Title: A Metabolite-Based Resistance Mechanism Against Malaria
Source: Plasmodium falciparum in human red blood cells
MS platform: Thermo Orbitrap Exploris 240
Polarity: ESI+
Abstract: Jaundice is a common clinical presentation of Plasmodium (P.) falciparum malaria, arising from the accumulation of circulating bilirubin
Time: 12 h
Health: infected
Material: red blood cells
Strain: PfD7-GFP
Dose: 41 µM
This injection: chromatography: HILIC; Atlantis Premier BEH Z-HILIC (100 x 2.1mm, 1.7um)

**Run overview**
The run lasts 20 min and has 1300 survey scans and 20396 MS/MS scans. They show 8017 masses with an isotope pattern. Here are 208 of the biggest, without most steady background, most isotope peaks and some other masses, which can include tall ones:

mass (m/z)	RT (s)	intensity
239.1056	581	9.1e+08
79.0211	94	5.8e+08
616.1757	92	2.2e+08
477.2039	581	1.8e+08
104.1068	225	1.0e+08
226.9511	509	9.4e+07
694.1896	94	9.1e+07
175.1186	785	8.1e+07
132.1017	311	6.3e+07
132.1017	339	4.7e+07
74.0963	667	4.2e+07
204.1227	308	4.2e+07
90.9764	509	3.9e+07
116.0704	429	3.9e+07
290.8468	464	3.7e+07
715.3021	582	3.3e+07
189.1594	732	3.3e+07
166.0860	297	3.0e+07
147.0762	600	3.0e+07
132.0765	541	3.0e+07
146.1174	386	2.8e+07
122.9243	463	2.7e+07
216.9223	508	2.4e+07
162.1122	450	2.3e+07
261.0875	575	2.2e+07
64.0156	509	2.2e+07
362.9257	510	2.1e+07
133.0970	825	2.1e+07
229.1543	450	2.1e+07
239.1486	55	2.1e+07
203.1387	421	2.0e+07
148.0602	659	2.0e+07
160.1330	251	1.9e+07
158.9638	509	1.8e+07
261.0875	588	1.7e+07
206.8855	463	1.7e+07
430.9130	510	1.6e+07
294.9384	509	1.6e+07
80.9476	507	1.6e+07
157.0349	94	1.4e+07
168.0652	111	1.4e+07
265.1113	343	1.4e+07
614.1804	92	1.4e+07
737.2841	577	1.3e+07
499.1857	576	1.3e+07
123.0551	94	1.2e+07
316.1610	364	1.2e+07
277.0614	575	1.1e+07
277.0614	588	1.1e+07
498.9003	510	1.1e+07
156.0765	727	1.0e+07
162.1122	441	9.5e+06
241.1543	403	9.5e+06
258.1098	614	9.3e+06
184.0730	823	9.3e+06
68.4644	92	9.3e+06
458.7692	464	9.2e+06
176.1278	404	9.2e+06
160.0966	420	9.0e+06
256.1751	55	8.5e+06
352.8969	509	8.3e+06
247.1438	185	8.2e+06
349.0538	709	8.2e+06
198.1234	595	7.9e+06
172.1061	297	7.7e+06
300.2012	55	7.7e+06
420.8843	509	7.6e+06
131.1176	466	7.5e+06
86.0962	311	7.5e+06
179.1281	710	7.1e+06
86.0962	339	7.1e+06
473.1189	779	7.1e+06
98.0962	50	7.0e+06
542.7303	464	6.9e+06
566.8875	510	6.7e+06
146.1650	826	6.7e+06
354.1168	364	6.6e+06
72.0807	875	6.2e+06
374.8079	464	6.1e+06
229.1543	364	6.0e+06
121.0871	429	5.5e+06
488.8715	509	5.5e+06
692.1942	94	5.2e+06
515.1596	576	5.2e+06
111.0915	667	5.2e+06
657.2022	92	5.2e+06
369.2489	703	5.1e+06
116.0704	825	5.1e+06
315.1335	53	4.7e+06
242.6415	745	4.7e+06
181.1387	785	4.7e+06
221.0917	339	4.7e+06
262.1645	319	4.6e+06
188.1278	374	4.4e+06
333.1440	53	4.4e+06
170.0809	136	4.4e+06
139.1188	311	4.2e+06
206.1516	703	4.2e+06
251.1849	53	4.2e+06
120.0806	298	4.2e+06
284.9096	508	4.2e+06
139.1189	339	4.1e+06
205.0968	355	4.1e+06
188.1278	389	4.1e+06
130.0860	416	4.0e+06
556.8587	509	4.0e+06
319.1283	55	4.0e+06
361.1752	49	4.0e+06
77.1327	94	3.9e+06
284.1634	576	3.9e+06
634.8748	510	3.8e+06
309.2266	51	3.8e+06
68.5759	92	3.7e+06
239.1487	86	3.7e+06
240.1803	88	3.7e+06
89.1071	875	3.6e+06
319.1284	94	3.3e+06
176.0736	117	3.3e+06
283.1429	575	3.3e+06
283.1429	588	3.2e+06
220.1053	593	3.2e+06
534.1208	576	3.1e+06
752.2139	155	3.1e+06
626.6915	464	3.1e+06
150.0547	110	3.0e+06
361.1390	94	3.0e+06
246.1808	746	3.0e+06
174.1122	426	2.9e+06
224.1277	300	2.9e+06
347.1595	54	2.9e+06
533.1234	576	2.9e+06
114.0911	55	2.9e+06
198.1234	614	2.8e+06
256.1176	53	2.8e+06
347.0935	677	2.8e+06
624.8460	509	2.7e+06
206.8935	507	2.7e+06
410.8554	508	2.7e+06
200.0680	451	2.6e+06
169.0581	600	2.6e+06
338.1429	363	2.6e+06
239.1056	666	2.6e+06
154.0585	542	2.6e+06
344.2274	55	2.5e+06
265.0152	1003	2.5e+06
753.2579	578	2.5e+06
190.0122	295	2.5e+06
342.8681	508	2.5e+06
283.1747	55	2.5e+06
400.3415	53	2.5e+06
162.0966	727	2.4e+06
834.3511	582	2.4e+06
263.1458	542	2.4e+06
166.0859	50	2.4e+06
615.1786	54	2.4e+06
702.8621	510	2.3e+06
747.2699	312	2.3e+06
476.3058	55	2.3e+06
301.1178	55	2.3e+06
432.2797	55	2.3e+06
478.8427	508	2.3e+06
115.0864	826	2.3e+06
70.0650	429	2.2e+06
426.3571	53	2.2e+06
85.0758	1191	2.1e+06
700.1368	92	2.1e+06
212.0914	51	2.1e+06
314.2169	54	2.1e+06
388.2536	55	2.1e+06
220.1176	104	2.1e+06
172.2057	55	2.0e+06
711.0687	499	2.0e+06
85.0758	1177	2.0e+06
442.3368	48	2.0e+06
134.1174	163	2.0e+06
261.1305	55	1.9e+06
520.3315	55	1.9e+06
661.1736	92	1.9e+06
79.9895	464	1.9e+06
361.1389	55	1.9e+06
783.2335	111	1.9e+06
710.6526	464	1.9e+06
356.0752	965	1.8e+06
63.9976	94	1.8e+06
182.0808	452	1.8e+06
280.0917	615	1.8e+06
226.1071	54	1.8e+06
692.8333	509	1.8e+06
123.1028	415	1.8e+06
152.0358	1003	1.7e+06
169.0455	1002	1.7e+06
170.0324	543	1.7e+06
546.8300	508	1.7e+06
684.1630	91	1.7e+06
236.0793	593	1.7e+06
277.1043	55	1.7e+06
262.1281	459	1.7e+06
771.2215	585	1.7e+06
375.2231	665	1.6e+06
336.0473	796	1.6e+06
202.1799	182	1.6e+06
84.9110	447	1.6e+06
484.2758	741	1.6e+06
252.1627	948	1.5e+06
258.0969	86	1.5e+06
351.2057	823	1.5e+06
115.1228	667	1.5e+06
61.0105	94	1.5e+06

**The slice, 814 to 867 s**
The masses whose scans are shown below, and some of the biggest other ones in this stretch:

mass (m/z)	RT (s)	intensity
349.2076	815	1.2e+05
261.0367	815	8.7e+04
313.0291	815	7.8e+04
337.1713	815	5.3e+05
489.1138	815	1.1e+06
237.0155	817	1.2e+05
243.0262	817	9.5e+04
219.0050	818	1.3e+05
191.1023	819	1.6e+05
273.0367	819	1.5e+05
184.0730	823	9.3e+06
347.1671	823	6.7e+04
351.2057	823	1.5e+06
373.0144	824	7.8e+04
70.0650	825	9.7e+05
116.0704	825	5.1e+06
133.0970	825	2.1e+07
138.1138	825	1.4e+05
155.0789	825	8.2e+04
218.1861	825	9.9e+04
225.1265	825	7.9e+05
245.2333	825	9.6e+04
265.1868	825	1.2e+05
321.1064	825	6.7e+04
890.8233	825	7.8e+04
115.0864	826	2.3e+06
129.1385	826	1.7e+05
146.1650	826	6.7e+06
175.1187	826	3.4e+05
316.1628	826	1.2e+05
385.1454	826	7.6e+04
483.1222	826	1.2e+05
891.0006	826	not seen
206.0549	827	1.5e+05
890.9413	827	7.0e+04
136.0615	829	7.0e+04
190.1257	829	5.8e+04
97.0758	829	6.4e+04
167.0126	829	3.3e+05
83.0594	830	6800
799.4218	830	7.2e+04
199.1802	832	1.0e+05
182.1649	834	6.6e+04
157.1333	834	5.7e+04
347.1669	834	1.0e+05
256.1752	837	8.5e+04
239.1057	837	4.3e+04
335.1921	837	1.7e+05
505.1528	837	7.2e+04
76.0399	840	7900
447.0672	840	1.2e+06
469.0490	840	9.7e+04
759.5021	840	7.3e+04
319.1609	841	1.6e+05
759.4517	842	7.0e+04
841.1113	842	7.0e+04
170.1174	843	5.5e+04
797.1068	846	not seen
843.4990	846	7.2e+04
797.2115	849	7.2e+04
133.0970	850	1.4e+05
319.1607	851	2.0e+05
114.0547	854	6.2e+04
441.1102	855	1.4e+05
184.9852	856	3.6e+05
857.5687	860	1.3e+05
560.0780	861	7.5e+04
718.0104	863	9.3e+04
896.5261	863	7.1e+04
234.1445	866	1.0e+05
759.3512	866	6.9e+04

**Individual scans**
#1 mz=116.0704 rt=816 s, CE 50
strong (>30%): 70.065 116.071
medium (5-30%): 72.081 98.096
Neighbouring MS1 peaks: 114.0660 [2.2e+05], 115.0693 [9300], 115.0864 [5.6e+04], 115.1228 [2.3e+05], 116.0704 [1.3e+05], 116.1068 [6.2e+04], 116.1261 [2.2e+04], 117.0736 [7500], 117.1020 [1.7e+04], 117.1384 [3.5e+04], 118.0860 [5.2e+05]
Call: Composition C5H10NO2+; not identified further. May be an in-source fragment.
Peaks:
- 70.065 C4H8N+ loss of CH2O2
- 72.081 C4H10N+ loss of CO2
- 116.071 precursor

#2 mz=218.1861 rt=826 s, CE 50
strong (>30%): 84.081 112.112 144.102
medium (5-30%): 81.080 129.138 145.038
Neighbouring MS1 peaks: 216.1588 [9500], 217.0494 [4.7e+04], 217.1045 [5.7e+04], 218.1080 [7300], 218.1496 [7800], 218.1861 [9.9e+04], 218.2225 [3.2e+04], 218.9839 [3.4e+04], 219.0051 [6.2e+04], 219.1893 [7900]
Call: C10H24N3O2+; most likely C10H23N3O2 as [M+H]+. No structure assigned.
Structure candidates for C10H23N3O2 [M+H]+, most likely first:
- 35% Spermic acid 1, NCCCNCCCCNCCC(=O)O
- 4% 3-hydroxypropionyl spermidine, NCCCNCCCCNC(=O)CCO
- 3% N-[4-(3-aminopropylamino)butyl]-2-methoxyacetamide, COCC(=O)NCCCCNCCCN
- 58% something else
Peaks:
- 84.081 C5H10N+
- 112.112 C7H14N+
- 129.138 C7H17N2+ loss of C3H7NO2
- 144.102 C7H14NO2+ loss of C3H10N2

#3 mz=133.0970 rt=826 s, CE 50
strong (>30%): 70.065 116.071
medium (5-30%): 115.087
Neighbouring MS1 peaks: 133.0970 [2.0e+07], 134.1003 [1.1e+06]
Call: Likely Ornithine, NCCCC(N)C(=O)O (C5H12N2O2, [M+H]+). Likely class: Carboxylic acids and derivatives.
Structure candidates for C5H12N2O2 [M+H]+, most likely first:
- 83% Ornithine, NCCCC(N)C(=O)O
- 17% something else
Peaks:
- 70.065 C4H8N+ loss of CH5NO2
- 115.087 C5H11N2O+ loss of H2O
- 116.071 C5H10NO2+ loss of NH3

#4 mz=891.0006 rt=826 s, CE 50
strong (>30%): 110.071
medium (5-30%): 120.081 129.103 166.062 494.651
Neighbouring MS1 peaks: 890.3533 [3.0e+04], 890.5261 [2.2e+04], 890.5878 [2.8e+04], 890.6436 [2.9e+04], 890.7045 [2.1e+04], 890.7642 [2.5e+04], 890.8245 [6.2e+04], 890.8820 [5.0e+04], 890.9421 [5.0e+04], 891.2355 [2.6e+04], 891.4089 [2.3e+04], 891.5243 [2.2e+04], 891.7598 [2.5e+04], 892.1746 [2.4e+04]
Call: Formula: undetermined. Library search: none.

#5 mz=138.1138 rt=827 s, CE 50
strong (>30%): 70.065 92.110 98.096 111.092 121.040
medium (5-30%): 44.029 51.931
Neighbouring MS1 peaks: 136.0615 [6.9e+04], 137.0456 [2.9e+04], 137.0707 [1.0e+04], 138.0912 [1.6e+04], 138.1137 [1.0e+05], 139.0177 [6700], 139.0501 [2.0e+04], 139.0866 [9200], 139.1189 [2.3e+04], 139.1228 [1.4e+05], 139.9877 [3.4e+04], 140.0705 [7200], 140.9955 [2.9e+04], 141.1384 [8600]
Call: Formula: undetermined. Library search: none.

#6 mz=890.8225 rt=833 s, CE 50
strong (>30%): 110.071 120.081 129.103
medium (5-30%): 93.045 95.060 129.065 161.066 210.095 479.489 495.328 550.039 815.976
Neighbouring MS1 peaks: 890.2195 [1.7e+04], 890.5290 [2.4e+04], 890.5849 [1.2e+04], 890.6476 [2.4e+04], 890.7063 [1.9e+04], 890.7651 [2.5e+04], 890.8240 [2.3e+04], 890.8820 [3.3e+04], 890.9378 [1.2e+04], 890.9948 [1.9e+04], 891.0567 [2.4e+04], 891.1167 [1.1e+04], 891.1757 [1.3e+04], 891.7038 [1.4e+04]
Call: Formula: undetermined. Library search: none. The spectrum may be mixed.

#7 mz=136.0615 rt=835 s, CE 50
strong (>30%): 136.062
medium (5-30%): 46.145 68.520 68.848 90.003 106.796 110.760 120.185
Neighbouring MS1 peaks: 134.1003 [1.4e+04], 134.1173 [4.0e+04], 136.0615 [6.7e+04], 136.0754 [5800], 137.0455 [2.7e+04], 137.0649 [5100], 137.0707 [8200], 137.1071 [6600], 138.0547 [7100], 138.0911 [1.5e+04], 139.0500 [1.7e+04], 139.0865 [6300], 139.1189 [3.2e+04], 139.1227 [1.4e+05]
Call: Tentative composition C5H6N5+. This scan alone may not settle the call.

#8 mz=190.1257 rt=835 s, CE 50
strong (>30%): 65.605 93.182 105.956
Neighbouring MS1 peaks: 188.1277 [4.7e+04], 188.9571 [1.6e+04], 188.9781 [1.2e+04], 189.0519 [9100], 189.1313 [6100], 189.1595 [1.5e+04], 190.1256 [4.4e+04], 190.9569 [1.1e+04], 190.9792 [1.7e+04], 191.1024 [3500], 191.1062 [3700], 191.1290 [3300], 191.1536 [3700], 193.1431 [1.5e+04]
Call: Composition C9H20NOS+; not identified further. This scan alone may not settle the call. Some main peaks are unassigned, so the spectrum may be mixed.

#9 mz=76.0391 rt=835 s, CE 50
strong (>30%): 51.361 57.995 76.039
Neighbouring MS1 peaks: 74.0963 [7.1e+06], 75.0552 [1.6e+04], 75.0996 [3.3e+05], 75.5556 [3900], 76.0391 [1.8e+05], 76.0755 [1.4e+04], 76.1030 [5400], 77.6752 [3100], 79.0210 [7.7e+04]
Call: Tentative composition C2H6NO2+. This scan alone may not settle the call. Some main peaks are unassigned, so the spectrum may be mixed.

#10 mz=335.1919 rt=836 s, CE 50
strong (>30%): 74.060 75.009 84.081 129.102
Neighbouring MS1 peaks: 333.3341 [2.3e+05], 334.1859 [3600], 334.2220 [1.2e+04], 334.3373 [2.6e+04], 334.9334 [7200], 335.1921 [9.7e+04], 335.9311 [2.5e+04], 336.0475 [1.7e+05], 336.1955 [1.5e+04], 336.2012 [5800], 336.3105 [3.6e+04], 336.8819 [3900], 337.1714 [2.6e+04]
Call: Tentative composition C13H27N4O6+.
Structure candidates for C13H26N4O6 [M+H]+, most likely first:
- 10% Thr-Lys-Ser, CC(O)C(N)C(=O)NC(CCCCN)C(=O)NC(CO)C(=O)O
- 5% Thr-Ser-Lys, CC(O)C(N)C(=O)NC(CO)C(=O)NC(CCCCN)C(=O)O
- 3% Lys-Ser-Thr, CC(O)C(NC(=O)C(CO)NC(=O)C(N)CCCCN)C(=O)O
- 3% serylthreonyllysine, CC(O)C(NC(=O)C(N)CO)C(=O)NC(CCCCN)C(=O)O
- 79% something else
Peaks:
- 74.060 C3H8NO+
- 84.081 C5H10N+
- 129.102 C6H13N2O+

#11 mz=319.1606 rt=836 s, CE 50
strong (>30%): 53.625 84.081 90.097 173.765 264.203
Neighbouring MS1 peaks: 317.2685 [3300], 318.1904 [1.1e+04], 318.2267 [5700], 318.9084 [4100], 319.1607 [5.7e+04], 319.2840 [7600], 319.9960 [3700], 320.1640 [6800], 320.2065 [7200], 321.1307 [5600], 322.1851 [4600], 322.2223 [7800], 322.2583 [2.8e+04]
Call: Composition C12H23N4O6+; not identified further. This scan alone may not settle the call. Some main peaks are unassigned, so the spectrum may be mixed.

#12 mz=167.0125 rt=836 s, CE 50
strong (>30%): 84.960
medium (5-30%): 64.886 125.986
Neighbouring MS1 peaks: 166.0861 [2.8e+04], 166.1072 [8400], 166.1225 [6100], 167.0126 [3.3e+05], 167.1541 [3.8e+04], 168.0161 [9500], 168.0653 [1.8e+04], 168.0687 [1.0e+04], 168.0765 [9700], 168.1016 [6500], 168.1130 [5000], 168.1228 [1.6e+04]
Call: Reads as inorganic or metal-containing ion. This scan alone may not settle the call.

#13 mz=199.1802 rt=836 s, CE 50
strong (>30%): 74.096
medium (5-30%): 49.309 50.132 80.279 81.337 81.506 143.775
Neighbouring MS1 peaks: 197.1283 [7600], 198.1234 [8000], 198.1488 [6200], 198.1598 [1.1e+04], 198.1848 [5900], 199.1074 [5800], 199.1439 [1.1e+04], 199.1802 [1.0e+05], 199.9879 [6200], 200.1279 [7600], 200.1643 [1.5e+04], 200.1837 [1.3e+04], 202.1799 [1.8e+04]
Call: Composition C11H23N2O+; not identified further. This scan alone may not settle the call. Some main peaks are unassigned, so the spectrum may be mixed.

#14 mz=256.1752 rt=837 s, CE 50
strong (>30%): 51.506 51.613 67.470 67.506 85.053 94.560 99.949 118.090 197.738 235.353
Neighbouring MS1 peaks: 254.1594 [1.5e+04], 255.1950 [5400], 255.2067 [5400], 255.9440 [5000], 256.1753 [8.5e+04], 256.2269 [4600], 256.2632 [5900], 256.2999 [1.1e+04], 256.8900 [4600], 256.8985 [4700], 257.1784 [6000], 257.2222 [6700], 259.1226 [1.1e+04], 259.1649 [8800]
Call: Composition C10H26NO6+; not identified further. Another ion of the same compound would help confirm this. Some main peaks are unassigned, so the spectrum may be mixed.

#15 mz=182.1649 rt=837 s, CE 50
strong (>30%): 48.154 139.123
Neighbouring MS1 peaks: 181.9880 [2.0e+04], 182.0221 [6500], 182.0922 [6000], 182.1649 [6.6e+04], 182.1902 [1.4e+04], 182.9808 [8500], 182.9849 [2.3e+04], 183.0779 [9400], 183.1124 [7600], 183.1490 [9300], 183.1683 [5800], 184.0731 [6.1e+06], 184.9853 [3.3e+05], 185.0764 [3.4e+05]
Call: C10H20N3+; most likely C10H19N3 as [M+H]+. No structure assigned. This scan alone may not settle the call.
Peaks:
- 139.123 C8H15N2+ loss of C2H5N

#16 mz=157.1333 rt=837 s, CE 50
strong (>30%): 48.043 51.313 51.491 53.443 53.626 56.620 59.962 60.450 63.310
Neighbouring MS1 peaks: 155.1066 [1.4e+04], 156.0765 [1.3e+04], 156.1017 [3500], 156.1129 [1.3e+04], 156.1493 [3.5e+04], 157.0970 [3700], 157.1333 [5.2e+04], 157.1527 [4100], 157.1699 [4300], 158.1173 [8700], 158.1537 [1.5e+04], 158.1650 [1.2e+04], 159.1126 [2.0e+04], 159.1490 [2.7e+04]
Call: Tentative composition C8H17N2O+. This scan alone may not settle the call. Some main peaks are unassigned, so the spectrum may be mixed.

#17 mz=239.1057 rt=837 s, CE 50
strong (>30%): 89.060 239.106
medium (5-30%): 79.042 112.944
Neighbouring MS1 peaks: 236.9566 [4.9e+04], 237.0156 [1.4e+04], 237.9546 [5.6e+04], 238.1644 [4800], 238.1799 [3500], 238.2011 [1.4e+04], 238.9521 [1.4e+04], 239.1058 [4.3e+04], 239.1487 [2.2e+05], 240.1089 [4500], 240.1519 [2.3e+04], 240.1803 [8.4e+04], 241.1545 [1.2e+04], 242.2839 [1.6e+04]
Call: Tentative composition C8H19N2O4S+. The spectrum may be mixed.
Structure candidates for C8H18N2O4S [M+H]+, most likely first:
- 12% 4-(2-Hydroxyethyl)-1-piperazineethanesulfonic acid, O=S(=O)(O)CCN1CCN(CCO)CC1
- 88% something else
Peaks:
- 79.042 C5H5N+•
- 89.060 C4H9O2+
- 239.106 precursor

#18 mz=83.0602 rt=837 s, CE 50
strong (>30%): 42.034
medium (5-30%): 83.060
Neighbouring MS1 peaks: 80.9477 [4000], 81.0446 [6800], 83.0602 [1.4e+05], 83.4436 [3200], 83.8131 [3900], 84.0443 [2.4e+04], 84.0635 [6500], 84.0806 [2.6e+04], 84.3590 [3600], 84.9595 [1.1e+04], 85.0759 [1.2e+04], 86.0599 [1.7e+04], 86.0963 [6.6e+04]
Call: Composition C4H7N2+; not identified further. This scan alone may not settle the call.
Peaks:
- 42.034 C2H4N+ loss of C2H3N
- 83.060 precursor

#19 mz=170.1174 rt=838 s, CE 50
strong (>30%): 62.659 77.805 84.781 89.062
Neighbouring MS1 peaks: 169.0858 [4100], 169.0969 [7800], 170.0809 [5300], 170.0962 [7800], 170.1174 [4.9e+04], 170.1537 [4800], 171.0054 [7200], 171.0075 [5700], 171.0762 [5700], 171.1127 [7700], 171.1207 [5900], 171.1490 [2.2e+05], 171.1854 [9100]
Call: Composition C9H16NO2+; not identified further. This scan alone may not settle the call. Some main peaks are unassigned, so the spectrum may be mixed.

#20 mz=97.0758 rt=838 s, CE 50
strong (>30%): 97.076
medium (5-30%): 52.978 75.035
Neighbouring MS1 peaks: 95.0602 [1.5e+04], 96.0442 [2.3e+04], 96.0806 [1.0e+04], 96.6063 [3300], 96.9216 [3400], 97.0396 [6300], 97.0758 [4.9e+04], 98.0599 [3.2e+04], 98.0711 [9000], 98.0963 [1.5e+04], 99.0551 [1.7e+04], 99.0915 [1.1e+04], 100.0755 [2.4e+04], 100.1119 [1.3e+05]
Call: Composition C5H9N2+; not identified further. This scan alone may not settle the call.

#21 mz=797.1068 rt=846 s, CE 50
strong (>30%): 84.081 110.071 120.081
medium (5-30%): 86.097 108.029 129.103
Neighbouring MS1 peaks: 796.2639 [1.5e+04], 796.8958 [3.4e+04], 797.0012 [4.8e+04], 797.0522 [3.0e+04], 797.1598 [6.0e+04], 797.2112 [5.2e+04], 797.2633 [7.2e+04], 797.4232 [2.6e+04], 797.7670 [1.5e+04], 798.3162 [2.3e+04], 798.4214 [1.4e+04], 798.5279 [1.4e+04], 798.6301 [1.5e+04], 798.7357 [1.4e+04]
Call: Formula: undetermined. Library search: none.

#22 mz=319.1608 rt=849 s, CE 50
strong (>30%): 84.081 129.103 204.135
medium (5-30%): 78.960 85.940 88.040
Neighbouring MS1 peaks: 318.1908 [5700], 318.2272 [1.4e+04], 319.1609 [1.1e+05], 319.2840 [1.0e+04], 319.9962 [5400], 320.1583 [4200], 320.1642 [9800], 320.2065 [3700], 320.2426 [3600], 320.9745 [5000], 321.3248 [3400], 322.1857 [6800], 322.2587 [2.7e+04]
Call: C12H23N4O6+; most likely C12H22N4O6 as [M+H]+. No structure assigned.
Structure candidates for C12H22N4O6 [M+H]+, most likely first:
- 13% Asp-Lys-Gly, NCCCCC(NC(=O)C(N)CC(=O)O)C(=O)NCC(=O)O
- 6% aspartylglycyllysine, NCCCCC(NC(=O)CNC(=O)C(N)CC(=O)O)C(=O)O
- 81% something else
Peaks:
- 84.081 C5H10N+
- 88.040 C3H6NO2+
- 129.103 C6H13N2O+
- 204.135 C8H18N3O3+

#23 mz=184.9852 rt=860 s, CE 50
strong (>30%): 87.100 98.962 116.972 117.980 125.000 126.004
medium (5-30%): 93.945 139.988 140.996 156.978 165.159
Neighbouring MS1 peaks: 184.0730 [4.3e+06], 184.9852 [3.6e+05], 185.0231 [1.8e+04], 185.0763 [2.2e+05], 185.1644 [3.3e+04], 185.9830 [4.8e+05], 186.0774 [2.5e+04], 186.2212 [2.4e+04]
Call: Reads as inorganic or metal-containing ion. This scan alone may not settle the call.

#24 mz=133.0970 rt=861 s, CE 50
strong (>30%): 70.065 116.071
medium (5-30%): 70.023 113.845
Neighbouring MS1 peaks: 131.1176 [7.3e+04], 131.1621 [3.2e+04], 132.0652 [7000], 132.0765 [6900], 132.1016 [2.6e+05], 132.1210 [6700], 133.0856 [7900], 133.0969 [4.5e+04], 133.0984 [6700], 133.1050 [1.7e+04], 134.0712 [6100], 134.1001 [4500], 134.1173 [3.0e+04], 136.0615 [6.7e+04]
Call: C5H13N2O2+; most likely C5H12N2O2 as [M+H]+. No structure assigned.
Structure candidates for C5H12N2O2 [M+H]+, most likely first:
- 34% Ornithine, NCCCC(N)C(=O)O
- 66% something else
Peaks:
- 70.065 C4H8N+ loss of CH5NO2
- 116.071 C5H10NO2+ loss of NH3

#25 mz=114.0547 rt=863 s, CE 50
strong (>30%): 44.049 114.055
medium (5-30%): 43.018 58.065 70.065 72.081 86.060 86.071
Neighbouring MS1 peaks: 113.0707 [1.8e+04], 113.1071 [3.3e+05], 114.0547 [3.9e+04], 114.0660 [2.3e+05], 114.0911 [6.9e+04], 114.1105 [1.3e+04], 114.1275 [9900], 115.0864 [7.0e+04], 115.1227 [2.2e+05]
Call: Composition C5H8NO2+; not identified further. The spectrum may be mixed.
Structure candidates, most likely first:
- 27% N-acetylalanine, CC(=O)NC(C)C(=O)O as [M+H-H2O]+
- 4% 1-methylpyrrole-2,4-diol, Cn1cc(O)cc1O as [M+H]+
- 69% something else
Peaks:
- 43.018 C2H3O+ loss of C3H5NO
- 44.049 C2H6N+ loss of C3H2O2
- 58.065 C3H8N+ loss of C2O2
- 70.065 C4H8N+ loss of CO2
- 86.060 C4H8NO+ loss of CO
- 114.055 precursor

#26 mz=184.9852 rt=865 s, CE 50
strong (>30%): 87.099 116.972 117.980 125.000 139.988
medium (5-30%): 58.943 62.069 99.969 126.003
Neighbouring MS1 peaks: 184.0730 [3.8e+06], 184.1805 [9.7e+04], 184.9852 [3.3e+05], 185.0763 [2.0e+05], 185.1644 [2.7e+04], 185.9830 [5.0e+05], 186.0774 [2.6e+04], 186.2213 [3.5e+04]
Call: Reads as inorganic or metal-containing ion. This scan alone may not settle the call.

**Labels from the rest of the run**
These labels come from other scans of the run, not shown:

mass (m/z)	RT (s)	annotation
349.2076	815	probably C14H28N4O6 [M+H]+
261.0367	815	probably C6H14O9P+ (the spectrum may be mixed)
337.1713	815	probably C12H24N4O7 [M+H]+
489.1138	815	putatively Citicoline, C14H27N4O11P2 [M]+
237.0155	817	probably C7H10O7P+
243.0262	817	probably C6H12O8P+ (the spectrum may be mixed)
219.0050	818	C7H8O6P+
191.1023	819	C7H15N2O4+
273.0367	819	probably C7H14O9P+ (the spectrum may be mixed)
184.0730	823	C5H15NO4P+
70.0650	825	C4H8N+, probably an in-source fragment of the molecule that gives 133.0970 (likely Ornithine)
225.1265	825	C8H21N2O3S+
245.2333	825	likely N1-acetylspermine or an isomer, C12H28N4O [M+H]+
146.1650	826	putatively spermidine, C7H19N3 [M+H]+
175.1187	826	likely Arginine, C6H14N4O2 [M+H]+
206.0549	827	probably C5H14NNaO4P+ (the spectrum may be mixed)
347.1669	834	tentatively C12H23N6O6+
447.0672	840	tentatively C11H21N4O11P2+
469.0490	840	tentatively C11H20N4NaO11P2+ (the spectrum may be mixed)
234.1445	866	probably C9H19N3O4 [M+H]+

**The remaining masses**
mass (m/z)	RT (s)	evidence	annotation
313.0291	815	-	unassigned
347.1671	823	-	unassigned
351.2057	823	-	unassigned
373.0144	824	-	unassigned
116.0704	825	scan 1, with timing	probably [M+H-NH3]+ of the molecule that gives 133.0970 (likely Ornithine)
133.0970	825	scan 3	likely Ornithine, C5H12N2O2 [M+H]+
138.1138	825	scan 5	unassigned
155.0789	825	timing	probably [M+Na]+ of the molecule that gives 133.0970 (likely Ornithine)
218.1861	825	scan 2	probably C10H23N3O2 [M+H]+
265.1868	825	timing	probably [2M+H]+ of the molecule that gives 133.0970 (likely Ornithine)
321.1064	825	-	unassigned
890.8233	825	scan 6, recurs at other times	unassigned (perhaps background, or a peak's tail)
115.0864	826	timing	probably [M+H-H2O]+ of the molecule that gives 133.0970 (likely Ornithine)
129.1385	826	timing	probably [M+H-NH3]+ of the molecule that gives 146.1650 (putatively spermidine)
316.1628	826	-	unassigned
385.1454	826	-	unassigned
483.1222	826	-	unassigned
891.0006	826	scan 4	unassigned
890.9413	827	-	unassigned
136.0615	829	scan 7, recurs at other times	tentatively C5H6N5+ (perhaps background, or a peak's tail)
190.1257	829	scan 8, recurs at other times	probably C9H20NOS+ (the spectrum may be mixed) (perhaps background, or a peak's tail)
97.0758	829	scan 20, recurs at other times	probably C5H9N2+ (perhaps background, or a peak's tail)
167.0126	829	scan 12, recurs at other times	probably an inorganic or metal-containing ion (perhaps background, or a peak's tail)
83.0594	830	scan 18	probably C4H7N2+
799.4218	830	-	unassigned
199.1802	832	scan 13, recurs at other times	probably C11H23N2O+ (the spectrum may be mixed) (perhaps background, or a peak's tail)
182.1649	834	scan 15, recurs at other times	probably C10H19N3 [M+H]+ (perhaps background, or a peak's tail)
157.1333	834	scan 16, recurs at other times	tentatively C8H17N2O+ (the spectrum may be mixed) (perhaps background, or a peak's tail)
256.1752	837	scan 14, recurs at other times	probably C10H26NO6+ (the spectrum may be mixed) (perhaps background, or a peak's tail)
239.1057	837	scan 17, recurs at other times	tentatively C8H19N2O4S+ (the spectrum may be mixed) (perhaps background, or a peak's tail)
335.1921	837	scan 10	tentatively C13H27N4O6+
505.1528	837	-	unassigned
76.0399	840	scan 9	tentatively C2H6NO2+ (the spectrum may be mixed)
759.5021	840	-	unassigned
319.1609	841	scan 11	probably C12H23N4O6+ (the spectrum may be mixed)
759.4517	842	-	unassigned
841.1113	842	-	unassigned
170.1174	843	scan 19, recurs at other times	probably C9H16NO2+ (the spectrum may be mixed) (perhaps background, or a peak's tail)
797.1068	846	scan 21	unassigned
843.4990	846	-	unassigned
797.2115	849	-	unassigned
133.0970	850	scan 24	probably C5H12N2O2 [M+H]+
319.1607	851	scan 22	probably C12H22N4O6 [M+H]+
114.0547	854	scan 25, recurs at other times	C5H8NO2+ (the spectrum may be mixed) (perhaps background, or a peak's tail)
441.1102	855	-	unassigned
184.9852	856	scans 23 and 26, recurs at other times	probably an inorganic or metal-containing ion (perhaps background, or a peak's tail)
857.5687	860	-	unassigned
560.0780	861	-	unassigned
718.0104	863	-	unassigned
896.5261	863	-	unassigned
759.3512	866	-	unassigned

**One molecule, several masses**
- At 825 s, 6 masses probably come from one molecule, likely Ornithine (C5H12N2O2): 133.0970 [M+H]+, 155.0789 [M+Na]+, 115.0864 [M+H-H2O]+, 265.1868 [2M+H]+, 116.0704 [M+H-NH3]+ and 70.0650 fragment.
- At 826 s, 2 masses probably come from one molecule, putatively spermidine (C7H19N3): 146.1650 [M+H]+ and 129.1385 [M+H-NH3]+.